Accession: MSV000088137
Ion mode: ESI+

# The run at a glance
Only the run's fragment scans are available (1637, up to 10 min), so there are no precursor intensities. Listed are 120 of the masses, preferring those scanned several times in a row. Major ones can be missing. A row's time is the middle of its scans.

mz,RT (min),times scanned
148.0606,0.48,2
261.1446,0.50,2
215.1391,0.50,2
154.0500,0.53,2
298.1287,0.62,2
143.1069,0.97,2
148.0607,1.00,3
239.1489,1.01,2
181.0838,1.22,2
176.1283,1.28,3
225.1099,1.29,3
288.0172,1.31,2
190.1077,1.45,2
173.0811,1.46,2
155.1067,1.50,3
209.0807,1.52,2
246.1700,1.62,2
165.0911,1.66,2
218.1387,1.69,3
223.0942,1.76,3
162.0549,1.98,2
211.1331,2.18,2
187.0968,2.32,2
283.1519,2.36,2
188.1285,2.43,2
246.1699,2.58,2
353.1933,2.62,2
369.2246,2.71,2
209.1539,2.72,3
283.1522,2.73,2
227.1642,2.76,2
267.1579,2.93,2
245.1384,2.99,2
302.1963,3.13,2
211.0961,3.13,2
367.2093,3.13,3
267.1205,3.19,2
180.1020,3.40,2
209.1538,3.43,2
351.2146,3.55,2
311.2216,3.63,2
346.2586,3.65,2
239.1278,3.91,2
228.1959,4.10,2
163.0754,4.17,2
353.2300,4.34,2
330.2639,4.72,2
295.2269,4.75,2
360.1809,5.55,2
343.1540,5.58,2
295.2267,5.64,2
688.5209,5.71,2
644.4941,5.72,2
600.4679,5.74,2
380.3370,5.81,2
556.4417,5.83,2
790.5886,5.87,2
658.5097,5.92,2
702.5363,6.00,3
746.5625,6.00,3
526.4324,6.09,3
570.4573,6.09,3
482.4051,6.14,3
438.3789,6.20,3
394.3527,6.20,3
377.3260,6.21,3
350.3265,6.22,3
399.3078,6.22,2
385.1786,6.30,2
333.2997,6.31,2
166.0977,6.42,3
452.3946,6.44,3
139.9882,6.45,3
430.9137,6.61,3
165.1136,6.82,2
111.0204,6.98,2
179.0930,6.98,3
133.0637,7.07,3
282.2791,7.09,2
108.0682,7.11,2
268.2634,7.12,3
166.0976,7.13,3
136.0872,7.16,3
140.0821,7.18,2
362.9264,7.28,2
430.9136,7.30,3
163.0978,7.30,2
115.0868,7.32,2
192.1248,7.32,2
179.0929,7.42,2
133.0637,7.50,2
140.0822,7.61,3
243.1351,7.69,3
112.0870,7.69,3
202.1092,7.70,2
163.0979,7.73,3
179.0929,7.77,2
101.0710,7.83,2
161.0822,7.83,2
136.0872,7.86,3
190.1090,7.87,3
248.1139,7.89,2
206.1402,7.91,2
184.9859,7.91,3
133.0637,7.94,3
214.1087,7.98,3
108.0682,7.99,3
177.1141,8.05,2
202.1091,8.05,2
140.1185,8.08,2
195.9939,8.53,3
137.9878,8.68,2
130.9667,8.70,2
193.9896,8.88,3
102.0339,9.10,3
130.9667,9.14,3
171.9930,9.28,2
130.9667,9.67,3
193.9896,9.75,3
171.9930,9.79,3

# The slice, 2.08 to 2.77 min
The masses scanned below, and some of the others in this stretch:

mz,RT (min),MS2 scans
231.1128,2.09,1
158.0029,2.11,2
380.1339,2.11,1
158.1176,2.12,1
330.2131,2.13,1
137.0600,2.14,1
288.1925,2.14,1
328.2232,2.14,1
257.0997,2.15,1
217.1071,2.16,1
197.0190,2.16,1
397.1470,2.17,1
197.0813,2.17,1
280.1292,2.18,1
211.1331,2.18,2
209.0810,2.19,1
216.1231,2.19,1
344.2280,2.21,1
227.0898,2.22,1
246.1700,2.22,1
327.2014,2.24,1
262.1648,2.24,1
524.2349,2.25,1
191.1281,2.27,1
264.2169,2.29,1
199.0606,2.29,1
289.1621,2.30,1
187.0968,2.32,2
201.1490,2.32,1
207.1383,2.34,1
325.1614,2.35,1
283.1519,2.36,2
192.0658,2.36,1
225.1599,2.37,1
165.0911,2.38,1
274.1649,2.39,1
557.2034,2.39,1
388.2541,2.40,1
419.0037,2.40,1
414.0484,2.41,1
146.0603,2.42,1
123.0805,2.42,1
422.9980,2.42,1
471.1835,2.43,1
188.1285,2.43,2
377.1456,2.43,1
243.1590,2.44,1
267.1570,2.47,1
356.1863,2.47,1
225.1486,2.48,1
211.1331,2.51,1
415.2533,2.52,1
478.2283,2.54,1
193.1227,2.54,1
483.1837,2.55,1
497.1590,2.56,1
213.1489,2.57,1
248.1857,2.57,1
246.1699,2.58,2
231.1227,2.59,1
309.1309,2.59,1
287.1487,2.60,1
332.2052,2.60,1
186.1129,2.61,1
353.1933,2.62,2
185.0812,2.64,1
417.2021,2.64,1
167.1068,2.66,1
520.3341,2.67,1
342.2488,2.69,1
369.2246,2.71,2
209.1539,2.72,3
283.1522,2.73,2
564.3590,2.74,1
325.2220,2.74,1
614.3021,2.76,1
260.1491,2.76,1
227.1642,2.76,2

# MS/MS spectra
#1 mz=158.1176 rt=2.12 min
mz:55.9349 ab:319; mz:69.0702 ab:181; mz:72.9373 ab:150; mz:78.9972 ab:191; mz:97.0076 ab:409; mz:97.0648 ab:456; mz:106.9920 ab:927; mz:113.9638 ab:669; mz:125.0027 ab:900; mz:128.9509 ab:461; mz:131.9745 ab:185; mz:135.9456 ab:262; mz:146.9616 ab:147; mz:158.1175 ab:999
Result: Ion formula C8H16NO2+; adduct and structure open. Some main peaks are unassigned, so the spectrum may be mixed.

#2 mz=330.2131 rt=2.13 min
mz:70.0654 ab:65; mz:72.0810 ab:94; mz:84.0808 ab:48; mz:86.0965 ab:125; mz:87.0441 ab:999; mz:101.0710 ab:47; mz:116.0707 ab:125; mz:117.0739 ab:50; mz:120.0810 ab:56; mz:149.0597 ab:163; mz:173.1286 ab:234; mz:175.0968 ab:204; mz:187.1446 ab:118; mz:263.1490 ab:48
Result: Best ion formula, uncertain: C14H28N5O4+. This spectrum alone may not be enough to confirm it. Estimated probability 0.68.
Peak assignments: 187.1446 = C9H19N2O2+; 175.0968 = C8H15O4+; 173.1286 = C8H17N2O2+; 149.0597 = C9H9O2+; 120.0810 = C8H10N+; 116.0707 = C5H10NO2+; 101.0710 = C4H9N2O+; 87.0441 = C4H7O2+; 86.0965 = C5H12N+; 84.0808 = C5H10N+; 72.0810 = C4H10N+; 70.0654 = C4H8N+

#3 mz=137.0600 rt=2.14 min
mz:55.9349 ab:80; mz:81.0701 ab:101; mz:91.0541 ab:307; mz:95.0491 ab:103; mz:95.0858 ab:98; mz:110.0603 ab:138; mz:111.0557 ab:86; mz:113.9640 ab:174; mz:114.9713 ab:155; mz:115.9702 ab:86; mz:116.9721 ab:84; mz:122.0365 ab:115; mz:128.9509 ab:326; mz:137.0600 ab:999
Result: C8H9O2+; most likely C8H8O2 as [M+H]+. No structure assigned.

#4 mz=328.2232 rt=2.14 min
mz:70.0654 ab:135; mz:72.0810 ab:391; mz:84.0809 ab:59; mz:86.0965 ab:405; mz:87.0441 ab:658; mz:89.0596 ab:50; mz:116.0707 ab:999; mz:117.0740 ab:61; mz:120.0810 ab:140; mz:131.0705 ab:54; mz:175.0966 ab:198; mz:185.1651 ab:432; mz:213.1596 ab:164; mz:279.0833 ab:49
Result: C16H30N3O4+; most likely C16H29N3O4 as [M+H]+. No structure assigned. Estimated probability 0.95.
Peak assignments: 213.1596 = C11H21N2O2+; 185.1651 = C10H21N2O+; 175.0966 = C8H15O4+; 131.0705 = C6H11O3+; 120.0810 = C8H10N+; 116.0707 = C5H10NO2+; 87.0441 = C4H7O2+; 86.0965 = C5H12N+; 84.0809 = C5H10N+; 72.0810 = C4H10N+; 70.0654 = C4H8N+
Chance of each structure for C16H29N3O4 [M+H]+: Ile-Val-Pro, CCC(C)C(N)C(=O)NC(C(=O)N1CCCC1C(=O)O)C(C)C: 0.10; Val-Ile-Pro, CCC(C)C(NC(=O)C(N)C(C)C)C(=O)N1CCCC1C(=O)O: 0.08; Leu-Val-Pro, CC(C)CC(N)C(=O)NC(C(=O)N1CCCC1C(=O)O)C(C)C: 0.06; Val-Leu-Pro, CC(C)CC(NC(=O)C(N)C(C)C)C(=O)N1CCCC1C(=O)O: 0.04; not listed: 0.72

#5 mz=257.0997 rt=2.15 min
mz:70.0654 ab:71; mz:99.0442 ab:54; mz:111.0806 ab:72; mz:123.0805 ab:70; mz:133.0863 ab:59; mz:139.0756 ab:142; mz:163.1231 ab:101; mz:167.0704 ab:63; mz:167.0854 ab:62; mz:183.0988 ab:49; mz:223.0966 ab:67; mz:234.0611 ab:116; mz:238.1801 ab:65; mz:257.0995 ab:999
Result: Losses from the precursor: C2H2O3 to 183.0988. Small ions: 133.0863 C6H13O3+, 111.0806 C7H11O+, 99.0442 C5H7O2+, 70.0654 C4H8N+. Often a marker: 133.0863 (polyethylene glycol unit), 70.0654 (proline immonium); isomers are possible. Formula: undetermined. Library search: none.

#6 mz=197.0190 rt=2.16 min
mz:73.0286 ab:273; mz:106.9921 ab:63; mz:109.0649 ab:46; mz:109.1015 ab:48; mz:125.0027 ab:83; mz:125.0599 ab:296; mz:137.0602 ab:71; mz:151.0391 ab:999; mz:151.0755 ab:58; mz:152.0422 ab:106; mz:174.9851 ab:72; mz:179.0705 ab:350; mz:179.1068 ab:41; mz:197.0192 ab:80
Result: Small ions: 73.0286 C3H5O2+. Formula: undetermined. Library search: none.

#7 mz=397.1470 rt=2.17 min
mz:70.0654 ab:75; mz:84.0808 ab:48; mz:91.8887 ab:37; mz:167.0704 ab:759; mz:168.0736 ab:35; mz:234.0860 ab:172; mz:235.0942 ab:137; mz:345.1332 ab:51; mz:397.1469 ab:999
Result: [M+Na]+ of C17H26O9; a weak lead is Dihydrosyringin, COc1cc(CCCO)cc(OC)c1OC1OC(CO)C(O)C(O)C1O or something close to it. A better scan would help confirm this. Estimated probability 0.51.
Peak assignments: 397.1469 = C17H26NaO9+ (precursor); 235.0942 = C11H16NaO4+; 234.0860 = C11H15NaO4+•; 167.0704 = C9H11O3+
Chance of each structure for C17H26O9 [M+Na]+: Dihydrosyringin, COc1cc(CCCO)cc(OC)c1OC1OC(CO)C(O)C(O)C1O: 0.35; not listed: 0.65

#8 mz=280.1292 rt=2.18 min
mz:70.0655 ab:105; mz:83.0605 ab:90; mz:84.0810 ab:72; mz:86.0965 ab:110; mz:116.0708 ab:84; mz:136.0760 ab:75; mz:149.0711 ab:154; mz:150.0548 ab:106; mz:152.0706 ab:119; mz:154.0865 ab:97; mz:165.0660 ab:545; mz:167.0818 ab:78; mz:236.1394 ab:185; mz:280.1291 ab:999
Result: Best ion formula, uncertain: C13H18N3O4+. This spectrum alone may not be enough to confirm it. Estimated probability 0.66.
Peak assignments: 280.1291 = C13H18N3O4+ (precursor); 236.1394 = C12H18N3O2+; 167.0818 = C8H11N2O2+; 165.0660 = C8H9N2O2+; 154.0865 = C8H12NO2+; 152.0706 = C8H10NO2+; 150.0548 = C8H8NO2+; 149.0711 = C8H9N2O+; 136.0760 = C8H10NO+; 116.0708 = C5H10NO2+; 86.0965 = C5H12N+; 84.0810 = C5H10N+; 83.0605 = C4H7N2+; 70.0655 = C4H8N+
Chance of each structure for C13H17N3O4 [M+H]+: asparaginyl-phenylalanine, NC(=O)CC(N)C(=O)NC(Cc1ccccc1)C(=O)O: 0.35; NC(=O)C(Cc1ccccc1)NC(=O)C(N)CC(=O)O: 0.06; not listed: 0.59

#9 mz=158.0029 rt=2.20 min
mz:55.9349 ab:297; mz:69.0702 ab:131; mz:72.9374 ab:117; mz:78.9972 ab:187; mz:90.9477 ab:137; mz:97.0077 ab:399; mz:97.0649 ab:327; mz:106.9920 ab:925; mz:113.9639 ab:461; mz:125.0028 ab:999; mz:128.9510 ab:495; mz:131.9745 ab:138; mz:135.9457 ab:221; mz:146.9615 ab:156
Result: Probably not a sample metabolite as such: iron adduct ion, FeC5H10O2+. Estimated probability 0.97.

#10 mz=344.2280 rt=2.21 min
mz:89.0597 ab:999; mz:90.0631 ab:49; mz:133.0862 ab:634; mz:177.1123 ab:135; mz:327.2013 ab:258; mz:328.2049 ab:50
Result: Best structure, with high confidence: heptaethylene glycol, OCCOCCOCCOCCOCCOCCOCCO (C14H30O8, [M+NH4]+). Estimated probability 0.96.
Peak assignments: 327.2013 = C14H31O8+; 177.1123 = C8H17O4+ (piece *CCOCCOCCOCCO); 133.0862 = C6H13O3+ (piece *CCOCCOCCO); 89.0597 = C4H9O2+ (piece *CCOCCO)
Chance of each structure for C14H30O8 [M+NH4]+: heptaethylene glycol, OCCOCCOCCOCCOCCOCCOCCO: 0.96; not listed: 0.04

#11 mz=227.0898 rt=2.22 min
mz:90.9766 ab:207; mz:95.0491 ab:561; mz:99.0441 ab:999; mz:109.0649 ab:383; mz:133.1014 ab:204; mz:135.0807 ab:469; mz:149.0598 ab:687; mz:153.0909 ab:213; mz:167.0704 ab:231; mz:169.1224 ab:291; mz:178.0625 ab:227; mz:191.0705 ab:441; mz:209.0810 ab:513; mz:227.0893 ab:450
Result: Best ion formula, uncertain: C9H16NaO5+. Another ion of the same compound would help confirm this. Estimated probability 0.55.
Peak assignments: 227.0893 = C9H16NaO5+ (precursor); 167.0704 = C9H11O3+; 153.0909 = C9H13O2+; 149.0598 = C9H9O2+; 135.0807 = C9H11O+; 109.0649 = C7H9O+; 99.0441 = C5H7O2+; 95.0491 = C6H7O+

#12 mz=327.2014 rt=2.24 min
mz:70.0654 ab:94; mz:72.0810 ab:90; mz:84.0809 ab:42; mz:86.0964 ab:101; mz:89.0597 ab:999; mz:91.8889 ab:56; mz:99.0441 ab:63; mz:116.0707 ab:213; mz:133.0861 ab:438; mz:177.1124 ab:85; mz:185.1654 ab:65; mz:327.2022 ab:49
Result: Appears at about the same time as scan 10, and the two masses fit one molecule, C14H30O8, as [M+NH4]+ there and [M+H]+ here. Without that clue: Small ions: 133.0861 C6H13O3+, 116.0707 C5H10NO2+, 99.0441 C5H7O2+, 89.0597 C4H9O2+, 86.0964 C5H12N+, 72.0810 C4H10N+, 70.0654 C4H8N+. Often a marker: 133.0861 (polyethylene glycol unit), 89.0597 (polyethylene glycol unit); isomers are possible. Formula: undetermined. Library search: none.

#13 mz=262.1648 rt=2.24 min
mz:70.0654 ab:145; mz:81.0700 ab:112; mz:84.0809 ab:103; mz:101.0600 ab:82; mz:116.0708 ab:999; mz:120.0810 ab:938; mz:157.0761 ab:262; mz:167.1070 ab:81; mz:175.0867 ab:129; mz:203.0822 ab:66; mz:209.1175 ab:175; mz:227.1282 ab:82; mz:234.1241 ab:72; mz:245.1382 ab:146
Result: Best ion formula, uncertain: C12H24NO5+. Estimated probability 0.59.
Peak assignments: 245.1382 = C12H21O5+; 227.1282 = C12H19O4+; 209.1175 = C12H17O3+; 167.1070 = C10H15O2+; 120.0810 = C8H10N+; 116.0708 = C5H10NO2+; 101.0600 = C5H9O2+; 84.0809 = C5H10N+; 81.0700 = C6H9+; 70.0654 = C4H8N+

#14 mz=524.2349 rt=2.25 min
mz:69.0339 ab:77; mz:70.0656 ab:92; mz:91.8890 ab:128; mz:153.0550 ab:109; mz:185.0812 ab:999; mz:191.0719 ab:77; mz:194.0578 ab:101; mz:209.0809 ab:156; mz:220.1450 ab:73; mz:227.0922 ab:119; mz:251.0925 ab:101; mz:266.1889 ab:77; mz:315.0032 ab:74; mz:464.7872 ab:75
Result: C22H38NO13+; most likely C22H34O13 as [M+NH4]+. No structure assigned. A better scan would help confirm this. Estimated probability 0.89.
Peak assignments: 251.0925 = C13H15O5+; 227.0922 = C11H15O5+; 209.0809 = C11H13O4+; 194.0578 = C10H10O4+•; 185.0812 = C9H13O4+; 153.0550 = C8H9O3+; 69.0339 = C4H5O+

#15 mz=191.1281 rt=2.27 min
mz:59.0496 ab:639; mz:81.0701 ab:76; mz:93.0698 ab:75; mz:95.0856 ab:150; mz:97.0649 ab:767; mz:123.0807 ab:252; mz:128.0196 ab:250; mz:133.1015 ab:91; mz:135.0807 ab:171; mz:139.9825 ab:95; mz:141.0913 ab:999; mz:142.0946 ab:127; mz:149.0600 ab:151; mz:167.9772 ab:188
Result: C9H19O4+; most likely C9H18O4 as [M+H]+. No structure assigned. Estimated probability 0.87.
Peak assignments: 141.0913 = C8H13O2+; 123.0807 = C8H11O+; 97.0649 = C6H9O+; 95.0856 = C7H11+; 93.0698 = C7H9+; 81.0701 = C6H9+; 59.0496 = C3H7O+
Chance of each structure for C9H18O4 [M+H]+: 4,5-dimethoxy-4,6-dimethyloxan-2-ol, COC1C(C)OC(O)CC1(C)OC: 0.29; 4,6-dimethoxy-2,4-dimethyloxan-3-ol, COC1CC(C)(OC)C(O)C(C)O1: 0.03; not listed: 0.68

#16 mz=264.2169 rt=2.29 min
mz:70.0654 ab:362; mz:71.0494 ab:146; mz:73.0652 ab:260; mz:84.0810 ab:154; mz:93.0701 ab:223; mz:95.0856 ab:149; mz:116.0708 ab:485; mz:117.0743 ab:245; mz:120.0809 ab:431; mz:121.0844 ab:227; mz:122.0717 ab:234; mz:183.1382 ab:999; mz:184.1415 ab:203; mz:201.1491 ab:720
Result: Best ion formula, uncertain: C13H30NO4+. Estimated probability 0.81.
Peak assignments: 201.1491 = C11H21O3+; 183.1382 = C11H19O2+; 95.0856 = C7H11+; 93.0701 = C7H9+; 73.0652 = C4H9O+; 71.0494 = C4H7O+

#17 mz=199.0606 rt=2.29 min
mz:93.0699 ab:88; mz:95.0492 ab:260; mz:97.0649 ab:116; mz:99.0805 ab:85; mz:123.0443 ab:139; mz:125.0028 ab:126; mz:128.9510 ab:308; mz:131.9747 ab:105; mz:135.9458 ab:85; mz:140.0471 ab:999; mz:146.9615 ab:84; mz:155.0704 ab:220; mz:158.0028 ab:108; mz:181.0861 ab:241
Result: [M+H]+ of C9H10O5; a weak lead is Syringic acid, COc1cc(C(=O)O)cc(OC)c1O or something close to it. Estimated probability 0.54.
Peak assignments: 155.0704 = C8H11O3+; 140.0471 = C7H8O3+•; 123.0443 = C7H7O2+; 99.0805 = C6H11O+; 97.0649 = C6H9O+; 95.0492 = C6H7O+; 93.0699 = C7H9+
Chance of each structure for C9H10O5 [M+H]+: Syringic acid, COc1cc(C(=O)O)cc(OC)c1O: 0.21; 3-Hydroxy-4,5-dimethoxybenzoic acid, COc1cc(C(=O)O)cc(O)c1OC: 0.12; not listed: 0.67

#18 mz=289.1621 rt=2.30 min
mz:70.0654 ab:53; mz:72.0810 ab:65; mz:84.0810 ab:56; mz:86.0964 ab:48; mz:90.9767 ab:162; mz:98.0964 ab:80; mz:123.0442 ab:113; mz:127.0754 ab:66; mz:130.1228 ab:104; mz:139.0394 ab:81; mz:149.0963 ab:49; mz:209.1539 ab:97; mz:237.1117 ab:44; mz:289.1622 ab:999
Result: Small ions: 149.0963 C10H13O+, 130.1228 C7H16NO+, 98.0964 C6H12N+, 86.0964 C5H12N+, 84.0810 C5H10N+, 72.0810 C4H10N+, 70.0654 C4H8N+. Often a marker: 86.0964 (leucine or isoleucine immonium), 84.0810 (lysine or pipecolate immonium), 70.0654 (proline immonium); isomers are possible. Formula: undetermined. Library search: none.

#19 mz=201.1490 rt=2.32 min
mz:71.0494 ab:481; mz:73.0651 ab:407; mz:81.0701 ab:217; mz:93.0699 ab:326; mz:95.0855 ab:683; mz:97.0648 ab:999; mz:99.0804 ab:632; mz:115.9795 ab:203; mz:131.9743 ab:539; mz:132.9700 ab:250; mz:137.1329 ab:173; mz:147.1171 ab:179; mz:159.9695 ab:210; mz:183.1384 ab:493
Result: C11H21O3+; most likely C11H20O3 as [M+H]+. No structure assigned. Estimated probability 0.89.
Peak assignments: 183.1384 = C11H19O2+; 147.1171 = C11H15+; 137.1329 = C10H17+; 99.0804 = C6H11O+; 97.0648 = C6H9O+; 95.0855 = C7H11+; 93.0699 = C7H9+; 81.0701 = C6H9+; 73.0651 = C4H9O+; 71.0494 = C4H7O+

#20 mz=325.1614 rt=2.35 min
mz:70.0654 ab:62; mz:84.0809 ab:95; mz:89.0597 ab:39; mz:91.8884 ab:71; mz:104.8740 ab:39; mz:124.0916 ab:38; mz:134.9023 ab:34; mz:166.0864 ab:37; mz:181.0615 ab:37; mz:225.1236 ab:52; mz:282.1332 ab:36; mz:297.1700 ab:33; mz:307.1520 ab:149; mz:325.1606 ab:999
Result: Losses from the precursor: H2O to 307.1520. Small ions: 89.0597 C4H9O2+, 84.0809 C5H10N+, 70.0654 C4H8N+. Often a marker: 89.0597 (polyethylene glycol unit), 84.0809 (lysine or pipecolate immonium), 70.0654 (proline immonium); isomers are possible. Formula: undetermined. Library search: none.

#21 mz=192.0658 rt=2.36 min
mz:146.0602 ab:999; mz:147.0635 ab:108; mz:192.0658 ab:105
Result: [M+H]+ of C10H9NO3; best candidate, uncertain: 5-hydroxyindole-3-acetic acid, O=C(O)Cc1c[nH]c2ccc(O)cc12. Estimated probability 0.56.
Peak assignments: 192.0658 = C10H10NO3+ (precursor); 146.0602 = C9H8NO+
Chance of each structure for C10H9NO3 [M+H]+: 5-hydroxyindole-3-acetic acid, O=C(O)Cc1c[nH]c2ccc(O)cc12: 0.56; (2-oxo-2,3-dihydro-1H-indol-3-yl)acetic acid, O=C(O)CC1C(O)=Nc2ccccc21: 0.07; not listed: 0.37

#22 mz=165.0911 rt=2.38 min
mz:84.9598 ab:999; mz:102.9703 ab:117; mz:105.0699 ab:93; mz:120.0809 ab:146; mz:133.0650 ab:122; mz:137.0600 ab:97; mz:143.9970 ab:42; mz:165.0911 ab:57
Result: Losses from the precursor: CH4O to 133.0650. Small ions: 137.0600 C8H9O2+, 120.0809 C8H10N+, 105.0699 C8H9+. Formula: undetermined. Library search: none.

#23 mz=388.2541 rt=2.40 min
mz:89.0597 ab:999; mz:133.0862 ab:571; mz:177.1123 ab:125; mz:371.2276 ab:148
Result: [M+NH4]+ of C16H34O9, probably Octaethylene glycol, OCCOCCOCCOCCOCCOCCOCCOCCO. Estimated probability 0.90.
Peak assignments: 371.2276 = C16H35O9+; 177.1123 = C8H17O4+ (piece *CCOCCOCCOCCO); 133.0862 = C6H13O3+ (piece *CCOCCOCCO); 89.0597 = C4H9O2+ (piece *CCOCCO)
Chance of each structure for C16H34O9 [M+NH4]+: Octaethylene glycol, OCCOCCOCCOCCOCCOCCOCCOCCO: 0.90; not listed: 0.10

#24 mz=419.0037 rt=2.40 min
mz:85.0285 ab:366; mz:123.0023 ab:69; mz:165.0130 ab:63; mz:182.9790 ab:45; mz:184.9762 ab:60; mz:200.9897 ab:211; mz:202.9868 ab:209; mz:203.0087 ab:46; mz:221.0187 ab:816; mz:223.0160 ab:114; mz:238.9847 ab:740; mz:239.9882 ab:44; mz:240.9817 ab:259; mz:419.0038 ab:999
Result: Likely Sucralose, OCC1OC(OC2(CCl)OC(CCl)C(O)C2O)C(O)C(O)C1Cl or a close isomer (C12H19Cl3O8, [M+Na]+). Estimated probability 0.87.
Peak assignments: 419.0038 = C12H19Cl3NaO8+ (precursor); 240.9817 = C11H7Cl2O2+; 238.9847 = C6H10Cl2NaO4+; 223.0160 = C11H8ClO3+; 221.0187 = C6H11ClNaO5+; 203.0087 = C6H9ClNaO4+; 85.0285 = C4H5O2+

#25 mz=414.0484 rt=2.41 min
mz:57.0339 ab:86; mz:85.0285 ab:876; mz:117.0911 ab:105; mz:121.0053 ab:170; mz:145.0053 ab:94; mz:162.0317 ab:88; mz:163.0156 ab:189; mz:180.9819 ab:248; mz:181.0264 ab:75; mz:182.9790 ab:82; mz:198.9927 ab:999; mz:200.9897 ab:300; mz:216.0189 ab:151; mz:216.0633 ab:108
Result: Elutes with scan 24, and the two masses fit one molecule, C12H19Cl3O8, as [M+Na]+ there and [M+NH4]+ here. Likely Sucralose, OCC1OC(OC2(CCl)OC(CCl)C(O)C2O)C(O)C(O)C1Cl or a close isomer (C12H19Cl3O8, [M+NH4]+). Estimated probability 0.88.
Peak assignments: 216.0633 = C6H15ClNO5+; 216.0189 = C6H12Cl2NO3+; 198.9927 = C6H9Cl2O3+; 181.0264 = C6H10ClO4+; 180.9819 = C6H7Cl2O2+; 163.0156 = C6H8ClO3+; 162.0317 = C6H9ClNO2+; 145.0053 = C6H6ClO2+; 121.0053 = C4H6ClO2+; 117.0911 = C6H13O2+; 85.0285 = C4H5O2+; 57.0339 = C3H5O+
Chance of each structure for C12H19Cl3O8 [M+NH4]+: Sucralose, OCC1OC(OC2(CCl)OC(CCl)C(O)C2O)C(O)C(O)C1Cl: 0.46; OCC1OC(CCl)(OC2OC(CCl)C(Cl)C(O)C2O)C(O)C1O: 0.08; OC1C(CCl)OC(OC2(CCl)OC(CCl)C(O)C2O)C(O)C1O: 0.06; OCC1(OC2OC(CCl)C(Cl)C(O)C2O)OC(CCl)C(O)C1O: 0.05; not listed: 0.35

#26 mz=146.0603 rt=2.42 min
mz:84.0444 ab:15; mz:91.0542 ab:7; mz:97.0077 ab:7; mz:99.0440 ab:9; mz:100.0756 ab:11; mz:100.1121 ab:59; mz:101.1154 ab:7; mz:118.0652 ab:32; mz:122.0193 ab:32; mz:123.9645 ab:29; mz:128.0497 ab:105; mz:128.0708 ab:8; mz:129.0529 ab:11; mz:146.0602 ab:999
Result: Ion formula C9H8NO+; adduct and structure open.

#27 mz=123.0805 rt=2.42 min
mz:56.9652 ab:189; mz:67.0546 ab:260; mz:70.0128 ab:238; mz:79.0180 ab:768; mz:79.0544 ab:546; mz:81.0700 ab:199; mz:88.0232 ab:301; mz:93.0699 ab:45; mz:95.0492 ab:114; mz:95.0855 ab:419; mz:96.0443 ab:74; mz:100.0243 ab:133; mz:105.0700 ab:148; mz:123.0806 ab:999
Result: C8H11O+; most likely C8H10O as [M+H]+. No structure assigned. Estimated probability 0.86.
Peak assignments: 123.0806 = C8H11O+ (precursor); 105.0700 = C8H9+; 95.0855 = C7H11+; 95.0492 = C6H7O+; 93.0699 = C7H9+; 81.0700 = C6H9+; 79.0544 = C6H7+; 79.0180 = C5H3O+; 67.0546 = C5H7+

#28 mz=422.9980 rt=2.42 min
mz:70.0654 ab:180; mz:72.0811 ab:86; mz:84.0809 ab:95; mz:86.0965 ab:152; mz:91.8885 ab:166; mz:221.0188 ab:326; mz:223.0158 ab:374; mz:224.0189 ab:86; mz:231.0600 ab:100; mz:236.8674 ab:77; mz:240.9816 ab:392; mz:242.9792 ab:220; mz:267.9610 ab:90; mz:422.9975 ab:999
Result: Small ions: 86.0965 C5H12N+, 84.0809 C5H10N+, 72.0811 C4H10N+, 70.0654 C4H8N+. Often a marker: 86.0965 (leucine or isoleucine immonium), 84.0809 (lysine or pipecolate immonium), 70.0654 (proline immonium); isomers are possible. Formula: undetermined. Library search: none.

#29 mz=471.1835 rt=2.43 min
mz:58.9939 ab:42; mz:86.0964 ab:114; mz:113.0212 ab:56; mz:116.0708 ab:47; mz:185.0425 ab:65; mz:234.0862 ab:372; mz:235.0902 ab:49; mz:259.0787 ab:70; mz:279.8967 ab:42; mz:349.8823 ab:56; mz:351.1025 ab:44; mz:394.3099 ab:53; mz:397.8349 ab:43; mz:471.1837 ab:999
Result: Small ions: 116.0708 C5H10NO2+, 86.0964 C5H12N+. Often a marker: 86.0964 (leucine or isoleucine immonium); isomers are possible. Formula: undetermined. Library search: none.

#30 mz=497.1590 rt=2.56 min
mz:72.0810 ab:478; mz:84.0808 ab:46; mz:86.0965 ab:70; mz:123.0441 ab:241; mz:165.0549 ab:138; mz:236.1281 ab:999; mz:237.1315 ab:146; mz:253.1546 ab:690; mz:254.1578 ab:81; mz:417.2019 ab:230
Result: Losses from the precursor: SO3 to 417.2019. Tentative formulas, best first: C22H29N2O9S+ 0.59. If right, neutral C22H28N2O9S, [M+H]+. If C22H29N2O9S+: fragment formulas: 417.2019 C22H29N2O6+, 253.1546 C13H21N2O3+, 236.1281 C13H18NO3+, 165.0549 C9H9O3+, 123.0441 C7H7O2+, 86.0965 C5H12N+, 84.0808 C5H10N+, 72.0810 C4H10N+. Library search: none.

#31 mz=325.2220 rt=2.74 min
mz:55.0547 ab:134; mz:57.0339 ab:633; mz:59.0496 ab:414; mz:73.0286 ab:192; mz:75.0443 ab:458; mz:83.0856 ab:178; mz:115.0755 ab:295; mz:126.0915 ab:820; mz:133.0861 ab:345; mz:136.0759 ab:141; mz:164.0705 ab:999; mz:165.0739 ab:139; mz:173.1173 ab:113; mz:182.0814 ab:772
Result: Ion formula C15H33O7+; adduct and structure open. Another ion of the same compound would help confirm this. Estimated probability 0.94.
Peak assignments: 173.1173 = C9H17O3+; 133.0861 = C6H13O3+; 115.0755 = C6H11O2+; 83.0856 = C6H11+; 75.0443 = C3H7O2+; 73.0286 = C3H5O2+; 59.0496 = C3H7O+; 57.0339 = C3H5O+; 55.0547 = C4H7+

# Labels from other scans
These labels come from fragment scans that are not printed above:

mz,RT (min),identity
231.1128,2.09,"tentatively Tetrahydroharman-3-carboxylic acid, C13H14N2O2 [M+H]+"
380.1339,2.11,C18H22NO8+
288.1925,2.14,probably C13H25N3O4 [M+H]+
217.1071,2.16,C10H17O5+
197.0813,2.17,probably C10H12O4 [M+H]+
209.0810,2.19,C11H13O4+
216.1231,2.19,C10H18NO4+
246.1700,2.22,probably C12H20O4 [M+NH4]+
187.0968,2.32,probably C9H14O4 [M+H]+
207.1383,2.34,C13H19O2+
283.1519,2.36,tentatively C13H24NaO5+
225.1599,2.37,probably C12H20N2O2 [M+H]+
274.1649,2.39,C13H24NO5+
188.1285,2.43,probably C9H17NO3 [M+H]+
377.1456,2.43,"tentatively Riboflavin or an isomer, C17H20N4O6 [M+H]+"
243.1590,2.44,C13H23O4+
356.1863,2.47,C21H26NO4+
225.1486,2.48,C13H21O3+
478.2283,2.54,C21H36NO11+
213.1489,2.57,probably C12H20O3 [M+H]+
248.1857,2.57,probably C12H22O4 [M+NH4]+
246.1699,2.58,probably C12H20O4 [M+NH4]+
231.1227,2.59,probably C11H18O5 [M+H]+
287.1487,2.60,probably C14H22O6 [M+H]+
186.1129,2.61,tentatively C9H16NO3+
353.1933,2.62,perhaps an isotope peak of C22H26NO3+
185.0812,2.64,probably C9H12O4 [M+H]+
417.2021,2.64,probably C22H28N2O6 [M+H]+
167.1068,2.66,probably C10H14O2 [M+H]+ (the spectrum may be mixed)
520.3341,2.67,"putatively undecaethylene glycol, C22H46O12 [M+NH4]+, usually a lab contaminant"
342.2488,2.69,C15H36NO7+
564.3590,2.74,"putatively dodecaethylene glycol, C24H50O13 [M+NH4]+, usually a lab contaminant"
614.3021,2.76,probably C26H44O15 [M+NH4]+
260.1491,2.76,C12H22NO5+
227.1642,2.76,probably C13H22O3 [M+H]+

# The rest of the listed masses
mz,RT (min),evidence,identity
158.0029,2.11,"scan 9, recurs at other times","probably an iron adduct ion (perhaps background, or a peak's tail)"
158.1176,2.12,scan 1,probably C8H16NO2+ (the spectrum may be mixed)
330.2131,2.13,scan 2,tentatively C14H28N5O4+
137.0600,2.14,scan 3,probably C8H8O2 [M+H]+
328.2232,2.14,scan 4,probably C16H29N3O4 [M+H]+
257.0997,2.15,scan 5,unknown
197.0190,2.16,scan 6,unknown
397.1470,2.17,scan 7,"tentatively Dihydrosyringin or an isomer, C17H26O9 [M+Na]+"
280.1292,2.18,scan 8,tentatively C13H18N3O4+
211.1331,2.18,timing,probably [M+H-H2O]+ of the molecule that gives 246.1700 (C12H20O4)
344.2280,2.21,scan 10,"heptaethylene glycol, C14H30O8 [M+NH4]+, usually a lab contaminant"
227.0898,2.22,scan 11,tentatively C9H16NaO5+
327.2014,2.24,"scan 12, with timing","probably [M+H]+ of the molecule that gives 344.2280 (heptaethylene glycol), usually a lab contaminant"
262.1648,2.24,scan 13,tentatively C12H24NO5+
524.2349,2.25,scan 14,probably C22H34O13 [M+NH4]+
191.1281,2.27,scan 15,probably C9H18O4 [M+H]+
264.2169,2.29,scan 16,tentatively C13H30NO4+
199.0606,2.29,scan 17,"tentatively Syringic acid or an isomer, C9H10O5 [M+H]+"
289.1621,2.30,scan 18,unknown
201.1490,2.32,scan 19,probably C11H20O3 [M+H]+
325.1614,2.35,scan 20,unknown
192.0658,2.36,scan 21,"tentatively 5-hydroxyindole-3-acetic acid, C10H9NO3 [M+H]+"
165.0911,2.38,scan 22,unknown
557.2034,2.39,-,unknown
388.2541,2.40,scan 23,"likely Octaethylene glycol, C16H34O9 [M+NH4]+, usually a lab contaminant"
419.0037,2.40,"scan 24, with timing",probably [M+Na]+ of the molecule that gives 414.0484 (likely Sucralose or an isomer)
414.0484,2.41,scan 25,"likely Sucralose or an isomer, C12H19Cl3O8 [M+NH4]+"
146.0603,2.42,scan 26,probably C9H8NO+
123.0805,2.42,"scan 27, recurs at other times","probably C8H10O [M+H]+ (perhaps background, or a peak's tail)"
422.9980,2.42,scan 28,unknown
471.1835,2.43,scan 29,unknown
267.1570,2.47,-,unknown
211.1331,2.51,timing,probably [M+H-H2O]+ of the molecule that gives 246.1699 (C12H20O4)
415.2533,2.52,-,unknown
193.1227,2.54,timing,probably [M+H-2H2O]+ of the molecule that gives 246.1699 (C12H20O4)
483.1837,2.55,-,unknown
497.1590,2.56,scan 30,unknown
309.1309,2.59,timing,probably [M+Na]+ of the molecule that gives 287.1487 (C14H22O6)
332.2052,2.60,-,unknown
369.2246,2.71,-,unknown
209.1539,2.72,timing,probably [M+H-H2O]+ of the molecule that gives 227.1642 (C13H22O3)
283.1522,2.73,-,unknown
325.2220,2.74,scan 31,probably C15H33O7+

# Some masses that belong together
- At 2.21 min, 2 masses probably come from one molecule, heptaethylene glycol (C14H30O8), usually a lab contaminant: 344.2280 [M+NH4]+ and 327.2014 [M+H]+.
- At 2.22 min, 2 masses probably come from one molecule, C12H20O4: 246.1700 [M+NH4]+ and 211.1331 [M+H-H2O]+.
- At 2.41 min, 2 masses probably come from one molecule, likely Sucralose or an isomer (C12H19Cl3O8): 414.0484 [M+NH4]+ and 419.0037 [M+Na]+.
- At 2.58 min, 3 masses probably come from one molecule, C12H20O4: 246.1699 [M+NH4]+, 211.1331 [M+H-H2O]+ and 193.1227 [M+H-2H2O]+.
- At 2.60 min, 2 masses probably come from one molecule, C14H22O6: 287.1487 [M+H]+ and 309.1309 [M+Na]+.
- At 2.76 min, 2 masses probably come from one molecule, C13H22O3: 227.1642 [M+H]+ and 209.1539 [M+H-H2O]+.